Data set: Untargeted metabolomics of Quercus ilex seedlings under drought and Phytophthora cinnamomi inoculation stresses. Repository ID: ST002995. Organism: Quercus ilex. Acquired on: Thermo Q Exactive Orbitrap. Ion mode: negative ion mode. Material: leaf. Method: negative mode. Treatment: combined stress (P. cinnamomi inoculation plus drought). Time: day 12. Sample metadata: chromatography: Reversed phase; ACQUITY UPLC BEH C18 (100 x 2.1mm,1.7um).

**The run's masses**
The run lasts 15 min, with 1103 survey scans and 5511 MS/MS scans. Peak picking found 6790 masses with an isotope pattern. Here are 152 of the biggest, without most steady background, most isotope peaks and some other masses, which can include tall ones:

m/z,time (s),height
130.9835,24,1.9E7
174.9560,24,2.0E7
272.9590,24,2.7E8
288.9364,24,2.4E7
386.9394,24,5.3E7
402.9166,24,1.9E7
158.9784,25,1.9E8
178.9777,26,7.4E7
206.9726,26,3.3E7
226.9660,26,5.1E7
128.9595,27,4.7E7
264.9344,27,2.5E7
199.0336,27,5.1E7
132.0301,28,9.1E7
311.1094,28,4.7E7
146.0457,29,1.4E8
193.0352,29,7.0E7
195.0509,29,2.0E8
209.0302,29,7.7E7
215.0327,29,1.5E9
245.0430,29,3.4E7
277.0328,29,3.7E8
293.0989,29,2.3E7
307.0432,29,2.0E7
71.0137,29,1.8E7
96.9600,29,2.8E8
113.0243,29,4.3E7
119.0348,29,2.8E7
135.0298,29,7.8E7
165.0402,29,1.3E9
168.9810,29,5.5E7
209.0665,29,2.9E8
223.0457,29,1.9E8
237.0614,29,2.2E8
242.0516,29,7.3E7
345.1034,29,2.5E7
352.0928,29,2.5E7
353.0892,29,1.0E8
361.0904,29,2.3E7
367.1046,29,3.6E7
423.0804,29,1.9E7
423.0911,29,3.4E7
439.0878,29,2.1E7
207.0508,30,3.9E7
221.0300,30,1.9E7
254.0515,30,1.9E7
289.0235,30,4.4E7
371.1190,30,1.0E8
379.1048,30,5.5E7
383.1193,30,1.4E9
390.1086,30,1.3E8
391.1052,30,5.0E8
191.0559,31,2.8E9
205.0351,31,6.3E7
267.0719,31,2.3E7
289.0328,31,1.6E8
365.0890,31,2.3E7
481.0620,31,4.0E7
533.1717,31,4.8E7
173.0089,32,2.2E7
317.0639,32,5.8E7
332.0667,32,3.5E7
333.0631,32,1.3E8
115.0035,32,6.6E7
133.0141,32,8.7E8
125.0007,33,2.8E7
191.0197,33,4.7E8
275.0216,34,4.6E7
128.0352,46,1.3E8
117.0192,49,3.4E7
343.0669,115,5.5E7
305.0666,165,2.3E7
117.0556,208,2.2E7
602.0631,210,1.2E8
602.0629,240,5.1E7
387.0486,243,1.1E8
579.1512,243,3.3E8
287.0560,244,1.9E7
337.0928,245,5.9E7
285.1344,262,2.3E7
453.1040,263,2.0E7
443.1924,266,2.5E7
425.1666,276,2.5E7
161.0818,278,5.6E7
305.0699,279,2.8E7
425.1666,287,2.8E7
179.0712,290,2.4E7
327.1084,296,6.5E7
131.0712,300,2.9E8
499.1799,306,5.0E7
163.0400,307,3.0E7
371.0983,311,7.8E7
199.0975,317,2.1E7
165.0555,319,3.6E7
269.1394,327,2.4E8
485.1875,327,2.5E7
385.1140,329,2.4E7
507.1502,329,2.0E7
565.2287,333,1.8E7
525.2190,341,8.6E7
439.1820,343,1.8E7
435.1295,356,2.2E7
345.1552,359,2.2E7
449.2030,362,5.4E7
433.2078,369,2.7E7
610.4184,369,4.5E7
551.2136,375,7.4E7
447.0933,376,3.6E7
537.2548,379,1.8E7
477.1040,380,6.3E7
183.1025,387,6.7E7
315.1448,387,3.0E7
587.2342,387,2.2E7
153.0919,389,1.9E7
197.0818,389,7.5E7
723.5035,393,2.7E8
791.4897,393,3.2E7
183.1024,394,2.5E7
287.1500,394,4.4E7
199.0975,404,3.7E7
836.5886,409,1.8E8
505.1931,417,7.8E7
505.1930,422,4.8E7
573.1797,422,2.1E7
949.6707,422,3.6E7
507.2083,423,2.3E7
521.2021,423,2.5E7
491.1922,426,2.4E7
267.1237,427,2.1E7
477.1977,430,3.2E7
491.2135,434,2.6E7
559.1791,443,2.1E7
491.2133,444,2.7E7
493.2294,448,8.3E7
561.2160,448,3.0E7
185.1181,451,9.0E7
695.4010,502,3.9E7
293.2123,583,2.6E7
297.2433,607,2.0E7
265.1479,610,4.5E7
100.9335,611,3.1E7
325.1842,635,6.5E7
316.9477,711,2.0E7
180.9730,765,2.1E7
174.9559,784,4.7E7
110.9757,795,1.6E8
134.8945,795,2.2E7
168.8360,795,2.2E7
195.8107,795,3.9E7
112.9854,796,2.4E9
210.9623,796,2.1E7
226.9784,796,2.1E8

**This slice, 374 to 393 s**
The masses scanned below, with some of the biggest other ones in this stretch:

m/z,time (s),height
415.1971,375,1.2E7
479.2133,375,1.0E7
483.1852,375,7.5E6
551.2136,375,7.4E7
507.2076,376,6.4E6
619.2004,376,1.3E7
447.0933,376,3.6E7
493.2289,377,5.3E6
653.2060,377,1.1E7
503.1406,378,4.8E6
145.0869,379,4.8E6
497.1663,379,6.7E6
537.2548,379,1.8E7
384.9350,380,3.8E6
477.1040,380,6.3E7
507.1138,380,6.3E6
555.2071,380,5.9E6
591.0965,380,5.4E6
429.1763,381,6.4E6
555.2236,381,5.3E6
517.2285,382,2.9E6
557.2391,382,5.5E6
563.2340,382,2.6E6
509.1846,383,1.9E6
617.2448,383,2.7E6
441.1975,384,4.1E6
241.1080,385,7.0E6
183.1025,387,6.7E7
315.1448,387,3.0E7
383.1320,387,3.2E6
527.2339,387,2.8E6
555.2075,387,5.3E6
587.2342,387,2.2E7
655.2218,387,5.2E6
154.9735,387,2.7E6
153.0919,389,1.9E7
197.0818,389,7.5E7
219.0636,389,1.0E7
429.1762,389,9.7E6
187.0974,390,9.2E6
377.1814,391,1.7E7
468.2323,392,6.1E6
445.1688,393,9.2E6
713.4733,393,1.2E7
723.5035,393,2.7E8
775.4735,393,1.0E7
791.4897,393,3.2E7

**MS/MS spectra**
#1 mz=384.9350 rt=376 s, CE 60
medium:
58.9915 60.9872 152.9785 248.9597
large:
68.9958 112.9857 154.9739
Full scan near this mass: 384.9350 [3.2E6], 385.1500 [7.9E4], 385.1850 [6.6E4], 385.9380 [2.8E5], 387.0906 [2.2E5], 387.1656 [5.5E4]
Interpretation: Likely inorganic or metal-containing ion. Estimated probability 0.80.

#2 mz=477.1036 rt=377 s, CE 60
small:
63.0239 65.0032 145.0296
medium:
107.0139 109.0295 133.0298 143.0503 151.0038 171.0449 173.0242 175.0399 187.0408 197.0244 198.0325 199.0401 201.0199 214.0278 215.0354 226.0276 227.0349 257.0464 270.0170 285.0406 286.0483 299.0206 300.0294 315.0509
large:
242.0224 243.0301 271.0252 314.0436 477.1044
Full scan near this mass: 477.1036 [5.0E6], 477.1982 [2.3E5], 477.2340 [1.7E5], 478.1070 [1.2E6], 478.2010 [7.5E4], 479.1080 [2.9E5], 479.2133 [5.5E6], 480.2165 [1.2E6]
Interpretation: Level 2: Isorhamnetin-3-O-glucoside | C22H22O12 | [M-H]- | c1cc(-c2oc3cc(O)cc(O)c3c(=O)c2OC2OC(CO)C(O)C(O)C2O)cc(OC)c1O A positional isomer or stereoisomer could give the same spectrum.
Assigned peaks: m/z 477.1044 precursor | m/z 315.0509 C16H11O7- | m/z 314.0436 C16H10O7-• | m/z 285.0406 C15H9O6- | m/z 257.0464 C14H9O5- | m/z 243.0301 C13H7O5- | m/z 227.0349 C13H7O4- | m/z 215.0354 C12H7O4- | m/z 199.0401 C12H7O3- | m/z 187.0408 C11H7O3- | m/z 175.0399 C10H7O3- | m/z 171.0449 C11H7O2- | m/z 145.0296 C9H5O2- | m/z 143.0503 C10H7O- | m/z 133.0298 C8H5O2- | m/z 109.0295 C6H5O2-

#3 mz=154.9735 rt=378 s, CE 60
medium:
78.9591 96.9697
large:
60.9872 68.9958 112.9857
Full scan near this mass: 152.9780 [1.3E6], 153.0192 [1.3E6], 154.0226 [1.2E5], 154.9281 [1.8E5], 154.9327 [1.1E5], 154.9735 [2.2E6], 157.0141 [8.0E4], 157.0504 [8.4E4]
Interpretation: Likely inorganic or metal-containing ion. Estimated probability 0.80.

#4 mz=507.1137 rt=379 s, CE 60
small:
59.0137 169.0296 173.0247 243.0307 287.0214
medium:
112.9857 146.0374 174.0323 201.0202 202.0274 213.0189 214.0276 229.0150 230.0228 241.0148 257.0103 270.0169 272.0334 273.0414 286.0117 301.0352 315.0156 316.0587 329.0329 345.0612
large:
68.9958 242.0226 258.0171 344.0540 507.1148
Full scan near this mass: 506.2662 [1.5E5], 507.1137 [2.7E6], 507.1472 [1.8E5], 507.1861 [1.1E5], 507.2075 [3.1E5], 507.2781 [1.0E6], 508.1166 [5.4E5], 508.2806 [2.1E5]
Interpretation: [M-H]- of C23H24O13; a weak lead is Syringetin-3-O-glucoside, COc1cc(-c2oc3cc(O)cc(O)c3c(=O)c2OC2OC(CO)C(O)C(O)C2O)cc(OC)c1O or something close to it. Estimated probability 0.52.
Chance of each structure for C23H24O13 [M-H]-: Syringetin-3-O-glucoside, COc1cc(-c2oc3cc(O)cc(O)c3c(=O)c2OC2OC(CO)C(O)C(O)C2O)cc(OC)c1O: 20% | not listed: 80%
Assigned peaks: m/z 507.1148 precursor | m/z 345.0612 C17H13O8- | m/z 344.0540 C17H12O8-• | m/z 301.0352 C15H9O7- | m/z 273.0414 C14H9O6- | m/z 243.0307 C13H7O5- | m/z 202.0274 C11H6O4-• | m/z 174.0323 C10H6O3-• | m/z 59.0137 C2H3O2-

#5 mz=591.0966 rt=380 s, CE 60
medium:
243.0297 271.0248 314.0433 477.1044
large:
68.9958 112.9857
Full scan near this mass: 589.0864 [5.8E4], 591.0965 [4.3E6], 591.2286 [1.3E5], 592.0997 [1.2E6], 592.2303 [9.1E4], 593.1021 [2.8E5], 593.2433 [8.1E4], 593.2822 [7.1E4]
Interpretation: Comes out with scan 2, and together they fit one molecule, C22H22O12, as [M-H]- there and [M+CF3COO]- here. So this ion is probably C24H22F3O14-.
Assigned peaks: m/z 243.0297 C13H7O5- | m/z 112.9857 C2F3O2- | m/z 68.9958 CF3-

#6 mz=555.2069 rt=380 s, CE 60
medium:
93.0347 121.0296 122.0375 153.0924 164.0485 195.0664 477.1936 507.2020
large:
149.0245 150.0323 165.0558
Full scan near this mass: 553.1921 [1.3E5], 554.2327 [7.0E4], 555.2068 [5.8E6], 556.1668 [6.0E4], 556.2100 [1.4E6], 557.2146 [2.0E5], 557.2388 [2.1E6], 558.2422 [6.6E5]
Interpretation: Best ion formula, uncertain: C26H35O13-. Estimated probability 0.64.
Assigned peaks: m/z 195.0664 C10H11O4- | m/z 165.0558 C9H9O3- | m/z 153.0924 C9H13O2- | m/z 150.0323 C8H6O3-• | m/z 149.0245 C8H5O3- | m/z 122.0375 C7H6O2-• | m/z 121.0296 C7H5O2- | m/z 93.0347 C6H5O-

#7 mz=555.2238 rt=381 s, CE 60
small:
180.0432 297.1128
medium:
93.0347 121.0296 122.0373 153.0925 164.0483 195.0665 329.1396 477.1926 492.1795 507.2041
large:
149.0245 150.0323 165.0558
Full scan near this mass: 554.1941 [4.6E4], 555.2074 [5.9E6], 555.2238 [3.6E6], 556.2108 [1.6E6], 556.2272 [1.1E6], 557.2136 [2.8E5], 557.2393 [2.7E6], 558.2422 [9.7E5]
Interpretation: Composition C30H35O10-; not identified further. Estimated probability 0.94.
Assigned peaks: m/z 507.2041 C29H31O8- | m/z 477.1926 C28H29O7- | m/z 329.1396 C19H21O5- | m/z 297.1128 C18H17O4- | m/z 195.0665 C10H11O4- | m/z 165.0558 C9H9O3- | m/z 153.0925 C9H13O2- | m/z 150.0323 C8H6O3-• | m/z 149.0245 C8H5O3- | m/z 122.0373 C7H6O2-• | m/z 121.0296 C7H5O2- | m/z 93.0347 C6H5O-

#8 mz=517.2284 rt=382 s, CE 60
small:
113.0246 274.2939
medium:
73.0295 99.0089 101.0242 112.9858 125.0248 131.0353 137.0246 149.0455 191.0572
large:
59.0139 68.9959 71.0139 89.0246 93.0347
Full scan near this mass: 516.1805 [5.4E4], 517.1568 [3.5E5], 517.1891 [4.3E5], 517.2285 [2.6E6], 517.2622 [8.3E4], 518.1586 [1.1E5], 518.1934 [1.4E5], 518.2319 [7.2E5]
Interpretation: Best ion formula, uncertain: C24H37O12-. Estimated probability 0.84.
Assigned peaks: m/z 191.0572 C7H11O6- | m/z 149.0455 C5H9O5- | m/z 137.0246 C7H5O3- | m/z 131.0353 C5H7O4- | m/z 125.0248 C6H5O3- | m/z 113.0246 C5H5O3- | m/z 101.0242 C4H5O3- | m/z 99.0089 C4H3O3- | m/z 93.0347 C6H5O- | m/z 89.0246 C3H5O3- | m/z 73.0295 C3H5O2- | m/z 71.0139 C3H3O2- | m/z 59.0139 C2H3O2-

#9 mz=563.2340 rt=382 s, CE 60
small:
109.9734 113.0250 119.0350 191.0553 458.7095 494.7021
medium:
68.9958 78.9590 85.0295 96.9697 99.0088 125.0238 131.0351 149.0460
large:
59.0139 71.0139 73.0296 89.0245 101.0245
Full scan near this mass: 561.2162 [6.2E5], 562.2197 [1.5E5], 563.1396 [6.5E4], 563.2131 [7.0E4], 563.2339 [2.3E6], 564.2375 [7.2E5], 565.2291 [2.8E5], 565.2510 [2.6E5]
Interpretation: Composition C25H39O14-; not identified further. Estimated probability 0.98.
Assigned peaks: m/z 191.0553 C7H11O6- | m/z 149.0460 C5H9O5- | m/z 131.0351 C5H7O4- | m/z 125.0238 C6H5O3- | m/z 119.0350 C4H7O4- | m/z 113.0250 C5H5O3- | m/z 101.0245 C4H5O3- | m/z 99.0088 C4H3O3- | m/z 89.0245 C3H5O3- | m/z 85.0295 C4H5O2- | m/z 73.0296 C3H5O2- | m/z 71.0139 C3H3O2- | m/z 59.0139 C2H3O2-

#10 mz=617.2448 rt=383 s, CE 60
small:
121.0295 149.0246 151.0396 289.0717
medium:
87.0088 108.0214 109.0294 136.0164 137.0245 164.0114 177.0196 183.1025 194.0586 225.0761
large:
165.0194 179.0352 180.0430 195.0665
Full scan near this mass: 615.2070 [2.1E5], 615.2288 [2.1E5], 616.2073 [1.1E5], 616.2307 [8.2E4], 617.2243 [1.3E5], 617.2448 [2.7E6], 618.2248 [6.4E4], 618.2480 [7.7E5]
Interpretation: Composition C28H41O15-; not identified further. Estimated probability 0.97.
Assigned peaks: m/z 289.0717 C15H13O6- | m/z 225.0761 C11H13O5- | m/z 195.0665 C10H11O4- | m/z 183.1025 C10H15O3- | m/z 180.0430 C9H8O4-• | m/z 179.0352 C9H7O4- | m/z 177.0196 C9H5O4- | m/z 165.0194 C8H5O4- | m/z 151.0396 C8H7O3- | m/z 149.0246 C8H5O3- | m/z 137.0245 C7H5O3- | m/z 136.0164 C7H4O3-• | m/z 121.0295 C7H5O2- | m/z 109.0294 C6H5O2- | m/z 87.0088 C3H3O3-

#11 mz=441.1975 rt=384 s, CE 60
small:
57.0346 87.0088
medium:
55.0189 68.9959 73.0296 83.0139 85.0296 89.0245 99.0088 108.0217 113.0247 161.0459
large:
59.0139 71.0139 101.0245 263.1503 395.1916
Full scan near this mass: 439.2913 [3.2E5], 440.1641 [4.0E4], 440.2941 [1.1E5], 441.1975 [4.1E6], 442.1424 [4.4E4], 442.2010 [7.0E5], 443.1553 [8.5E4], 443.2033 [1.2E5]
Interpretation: Composition C18H33O12-; not identified further. Estimated probability 1.00.
Assigned peaks: m/z 395.1916 C17H31O10- | m/z 263.1503 C12H23O6- | m/z 161.0459 C6H9O5- | m/z 113.0247 C5H5O3- | m/z 101.0245 C4H5O3- | m/z 99.0088 C4H3O3- | m/z 89.0245 C3H5O3- | m/z 87.0088 C3H3O3- | m/z 85.0296 C4H5O2- | m/z 83.0139 C4H3O2- | m/z 73.0296 C3H5O2- | m/z 71.0139 C3H3O2- | m/z 59.0139 C2H3O2- | m/z 57.0346 C3H5O- | m/z 55.0189 C3H3O-

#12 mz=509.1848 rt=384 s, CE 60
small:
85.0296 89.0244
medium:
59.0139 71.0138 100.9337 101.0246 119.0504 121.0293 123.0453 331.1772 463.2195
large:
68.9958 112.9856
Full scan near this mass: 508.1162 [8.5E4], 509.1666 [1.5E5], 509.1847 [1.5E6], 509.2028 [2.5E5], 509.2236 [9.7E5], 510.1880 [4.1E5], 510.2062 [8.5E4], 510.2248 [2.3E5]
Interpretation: Best ion formula, uncertain: C19H34NaO14-. This ion alone may not settle the call. Estimated probability 0.72.
Assigned peaks: m/z 331.1772 C16H27O7- | m/z 123.0453 C7H7O2- | m/z 121.0293 C7H5O2- | m/z 119.0504 C8H7O- | m/z 112.9856 C2H2NaO4- | m/z 101.0246 C4H5O3- | m/z 89.0244 C3H5O3- | m/z 85.0296 C4H5O2- | m/z 71.0138 C3H3O2- | m/z 68.9958 CH2NaO2- | m/z 59.0139 C2H3O2-

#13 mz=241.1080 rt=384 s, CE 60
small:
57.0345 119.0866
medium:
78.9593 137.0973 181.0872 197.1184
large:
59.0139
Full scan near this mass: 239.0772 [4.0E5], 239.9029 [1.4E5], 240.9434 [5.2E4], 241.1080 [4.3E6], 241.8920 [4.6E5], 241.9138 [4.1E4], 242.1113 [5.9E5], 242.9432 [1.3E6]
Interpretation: Composition C12H17O5-; not identified further. Estimated probability 1.00.
Assigned peaks: m/z 197.1184 C11H17O3- | m/z 181.0872 C10H13O3- | m/z 137.0973 C9H13O- | m/z 119.0866 C9H11- | m/z 59.0139 C2H3O2- | m/z 57.0345 C3H5O-

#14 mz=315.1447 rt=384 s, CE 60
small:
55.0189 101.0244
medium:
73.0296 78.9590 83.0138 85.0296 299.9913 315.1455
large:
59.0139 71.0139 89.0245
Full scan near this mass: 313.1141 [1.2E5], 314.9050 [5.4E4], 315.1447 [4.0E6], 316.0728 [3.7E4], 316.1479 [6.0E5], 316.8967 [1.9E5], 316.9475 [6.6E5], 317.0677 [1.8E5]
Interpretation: Composition C15H23O7-; not identified further. Estimated probability 1.00.
Assigned peaks: m/z 315.1455 precursor | m/z 101.0244 C4H5O3- | m/z 89.0245 C3H5O3- | m/z 85.0296 C4H5O2- | m/z 83.0138 C4H3O2- | m/z 73.0296 C3H5O2- | m/z 71.0139 C3H3O2- | m/z 59.0139 C2H3O2- | m/z 55.0189 C3H3O-

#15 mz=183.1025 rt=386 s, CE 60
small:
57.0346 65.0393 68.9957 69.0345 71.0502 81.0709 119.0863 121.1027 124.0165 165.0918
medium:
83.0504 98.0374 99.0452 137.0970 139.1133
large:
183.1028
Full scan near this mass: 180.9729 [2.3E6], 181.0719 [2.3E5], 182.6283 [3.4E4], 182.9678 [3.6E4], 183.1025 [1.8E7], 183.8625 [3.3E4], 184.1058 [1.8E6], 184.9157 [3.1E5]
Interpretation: Composition C10H15O3-; not identified further. Estimated probability 1.00.
Assigned peaks: m/z 183.1028 precursor | m/z 165.0918 C10H13O2- | m/z 139.1133 C9H15O- | m/z 137.0970 C9H13O- | m/z 121.1027 C9H13- | m/z 119.0863 C9H11- | m/z 99.0452 C5H7O2- | m/z 83.0504 C5H7O- | m/z 81.0709 C6H9- | m/z 71.0502 C4H7O- | m/z 69.0345 C4H5O- | m/z 65.0393 C5H5- | m/z 57.0346 C3H5O-

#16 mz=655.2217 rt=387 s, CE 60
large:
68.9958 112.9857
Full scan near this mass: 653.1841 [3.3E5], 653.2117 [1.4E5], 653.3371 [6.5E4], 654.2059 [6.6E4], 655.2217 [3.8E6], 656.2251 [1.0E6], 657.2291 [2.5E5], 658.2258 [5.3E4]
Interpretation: Composition C28H40NaO16-; not identified further. This ion alone may not settle the call. Estimated probability 0.97.
Assigned peaks: m/z 112.9857 C2H2NaO4- | m/z 68.9958 CH2NaO2-

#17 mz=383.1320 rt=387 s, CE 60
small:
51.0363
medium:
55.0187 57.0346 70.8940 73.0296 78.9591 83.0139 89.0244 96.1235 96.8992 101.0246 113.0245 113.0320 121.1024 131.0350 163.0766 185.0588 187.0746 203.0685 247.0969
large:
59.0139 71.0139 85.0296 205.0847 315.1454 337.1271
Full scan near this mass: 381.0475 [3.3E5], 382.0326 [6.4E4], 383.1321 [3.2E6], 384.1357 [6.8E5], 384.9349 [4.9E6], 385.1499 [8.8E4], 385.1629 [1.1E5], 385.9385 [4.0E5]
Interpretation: Composition C16H24NaO9-; not identified further. This ion alone may not settle the call. Estimated probability 0.92.
Assigned peaks: m/z 337.1271 C15H22NaO7- | m/z 315.1454 C15H23O7- | m/z 247.0969 C14H15O4- | m/z 205.0847 C10H14NaO3- | m/z 203.0685 C10H12NaO3- | m/z 187.0746 C10H12NaO2- | m/z 185.0588 C10H10NaO2- | m/z 163.0766 C10H11O2- | m/z 131.0350 C5H7O4- | m/z 121.1024 C9H13- | m/z 113.0245 C5H5O3- | m/z 101.0246 C4H5O3- | m/z 89.0244 C3H5O3- | m/z 85.0296 C4H5O2- | m/z 83.0139 C4H3O2- | m/z 73.0296 C3H5O2- | m/z 71.0139 C3H3O2- | m/z 59.0139 C2H3O2- | m/z 57.0346 C3H5O- | m/z 55.0187 C3H3O-

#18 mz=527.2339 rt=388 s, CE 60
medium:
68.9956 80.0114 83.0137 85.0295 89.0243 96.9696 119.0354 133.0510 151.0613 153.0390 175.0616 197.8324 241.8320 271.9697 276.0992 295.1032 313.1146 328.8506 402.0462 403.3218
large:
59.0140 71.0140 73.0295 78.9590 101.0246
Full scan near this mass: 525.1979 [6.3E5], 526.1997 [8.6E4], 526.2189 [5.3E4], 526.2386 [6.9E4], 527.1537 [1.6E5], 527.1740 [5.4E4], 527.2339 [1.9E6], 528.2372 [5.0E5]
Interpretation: Composition C22H39O14-; not identified further. Estimated probability 0.99.
Assigned peaks: m/z 313.1146 C11H21O10- | m/z 295.1032 C11H19O9- | m/z 175.0616 C7H11O5- | m/z 151.0613 C5H11O5- | m/z 133.0510 C5H9O4- | m/z 119.0354 C4H7O4- | m/z 101.0246 C4H5O3- | m/z 89.0243 C3H5O3- | m/z 85.0295 C4H5O2- | m/z 83.0137 C4H3O2- | m/z 73.0295 C3H5O2- | m/z 71.0140 C3H3O2- | m/z 59.0140 C2H3O2-

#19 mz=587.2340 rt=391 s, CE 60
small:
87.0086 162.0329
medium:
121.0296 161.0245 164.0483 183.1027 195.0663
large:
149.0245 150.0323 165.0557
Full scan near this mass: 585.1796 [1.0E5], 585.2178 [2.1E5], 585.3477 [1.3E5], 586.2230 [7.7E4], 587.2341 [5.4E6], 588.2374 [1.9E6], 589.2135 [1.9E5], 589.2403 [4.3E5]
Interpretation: Composition C27H39O14-; not identified further. Estimated probability 1.00.
Assigned peaks: m/z 195.0663 C10H11O4- | m/z 183.1027 C10H15O3- | m/z 165.0557 C9H9O3- | m/z 161.0245 C9H5O3- | m/z 150.0323 C8H6O3-• | m/z 149.0245 C8H5O3- | m/z 121.0296 C7H5O2- | m/z 87.0086 C3H3O3-

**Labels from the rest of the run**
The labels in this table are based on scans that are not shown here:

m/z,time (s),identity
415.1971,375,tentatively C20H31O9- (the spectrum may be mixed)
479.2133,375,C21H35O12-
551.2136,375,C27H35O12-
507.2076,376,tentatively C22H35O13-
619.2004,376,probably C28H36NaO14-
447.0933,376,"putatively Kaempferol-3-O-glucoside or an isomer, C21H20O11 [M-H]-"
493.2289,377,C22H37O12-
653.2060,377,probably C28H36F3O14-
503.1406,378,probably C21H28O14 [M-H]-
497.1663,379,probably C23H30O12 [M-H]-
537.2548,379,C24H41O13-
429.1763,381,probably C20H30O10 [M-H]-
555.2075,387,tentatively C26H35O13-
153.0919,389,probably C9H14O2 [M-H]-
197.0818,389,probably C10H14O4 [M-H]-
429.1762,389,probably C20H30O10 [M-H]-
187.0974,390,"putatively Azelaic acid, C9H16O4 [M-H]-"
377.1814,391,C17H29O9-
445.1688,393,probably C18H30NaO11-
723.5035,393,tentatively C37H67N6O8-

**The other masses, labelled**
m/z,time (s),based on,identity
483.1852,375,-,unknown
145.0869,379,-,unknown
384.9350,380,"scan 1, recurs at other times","probably an inorganic or metal-containing ion (perhaps background, or a peak's tail)"
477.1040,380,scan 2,"putatively Isorhamnetin-3-O-glucoside or an isomer, C22H22O12 [M-H]-"
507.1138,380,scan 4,"tentatively Syringetin-3-O-glucoside or an isomer, C23H24O13 [M-H]-"
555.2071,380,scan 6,tentatively C26H35O13-
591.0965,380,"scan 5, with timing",probably [M+CF3COO]- of the molecule that gives 477.1040 (putatively Isorhamnetin-3-O-glucoside or an isomer)
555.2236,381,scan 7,C30H35O10-
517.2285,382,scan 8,tentatively C24H37O12-
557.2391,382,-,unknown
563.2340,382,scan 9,C25H39O14-
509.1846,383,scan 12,tentatively C19H34NaO14-
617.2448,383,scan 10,C28H41O15-
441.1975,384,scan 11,C18H33O12-
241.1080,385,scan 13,C12H17O5-
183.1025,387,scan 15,C10H15O3-
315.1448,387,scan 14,C15H23O7-
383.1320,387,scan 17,probably C16H24NaO9-
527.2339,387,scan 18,C22H39O14-
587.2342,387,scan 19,C27H39O14-
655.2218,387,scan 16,probably C28H40NaO16-
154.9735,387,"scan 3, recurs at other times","probably an inorganic or metal-containing ion (perhaps background, or a peak's tail)"
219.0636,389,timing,probably [M+Na-2H]- of the molecule that gives 197.0818 (C10H14O4)
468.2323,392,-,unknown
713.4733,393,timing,probably [M+Cl]- of the molecule that gives 723.5035 (tentatively C36H66N6O6)
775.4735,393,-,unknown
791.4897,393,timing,probably [M+HCOO+HCOONa]- of the molecule that gives 723.5035 (tentatively C36H66N6O6)

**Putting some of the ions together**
- At 380 s, 2 masses probably come from one molecule, putatively Isorhamnetin-3-O-glucoside or an isomer (C22H22O12): 477.1040 [M-H]- and 591.0965 [M+CF3COO]-.
- At 389 s, 2 masses probably come from one molecule, C10H14O4: 197.0818 [M-H]- and 219.0636 [M+Na-2H]-.
- At 393 s, 3 masses probably come from one molecule, C36H66N6O6: 723.5035 [M+HCOO]-, 713.4733 [M+Cl]- and 791.4897 [M+HCOO+HCOONa]-.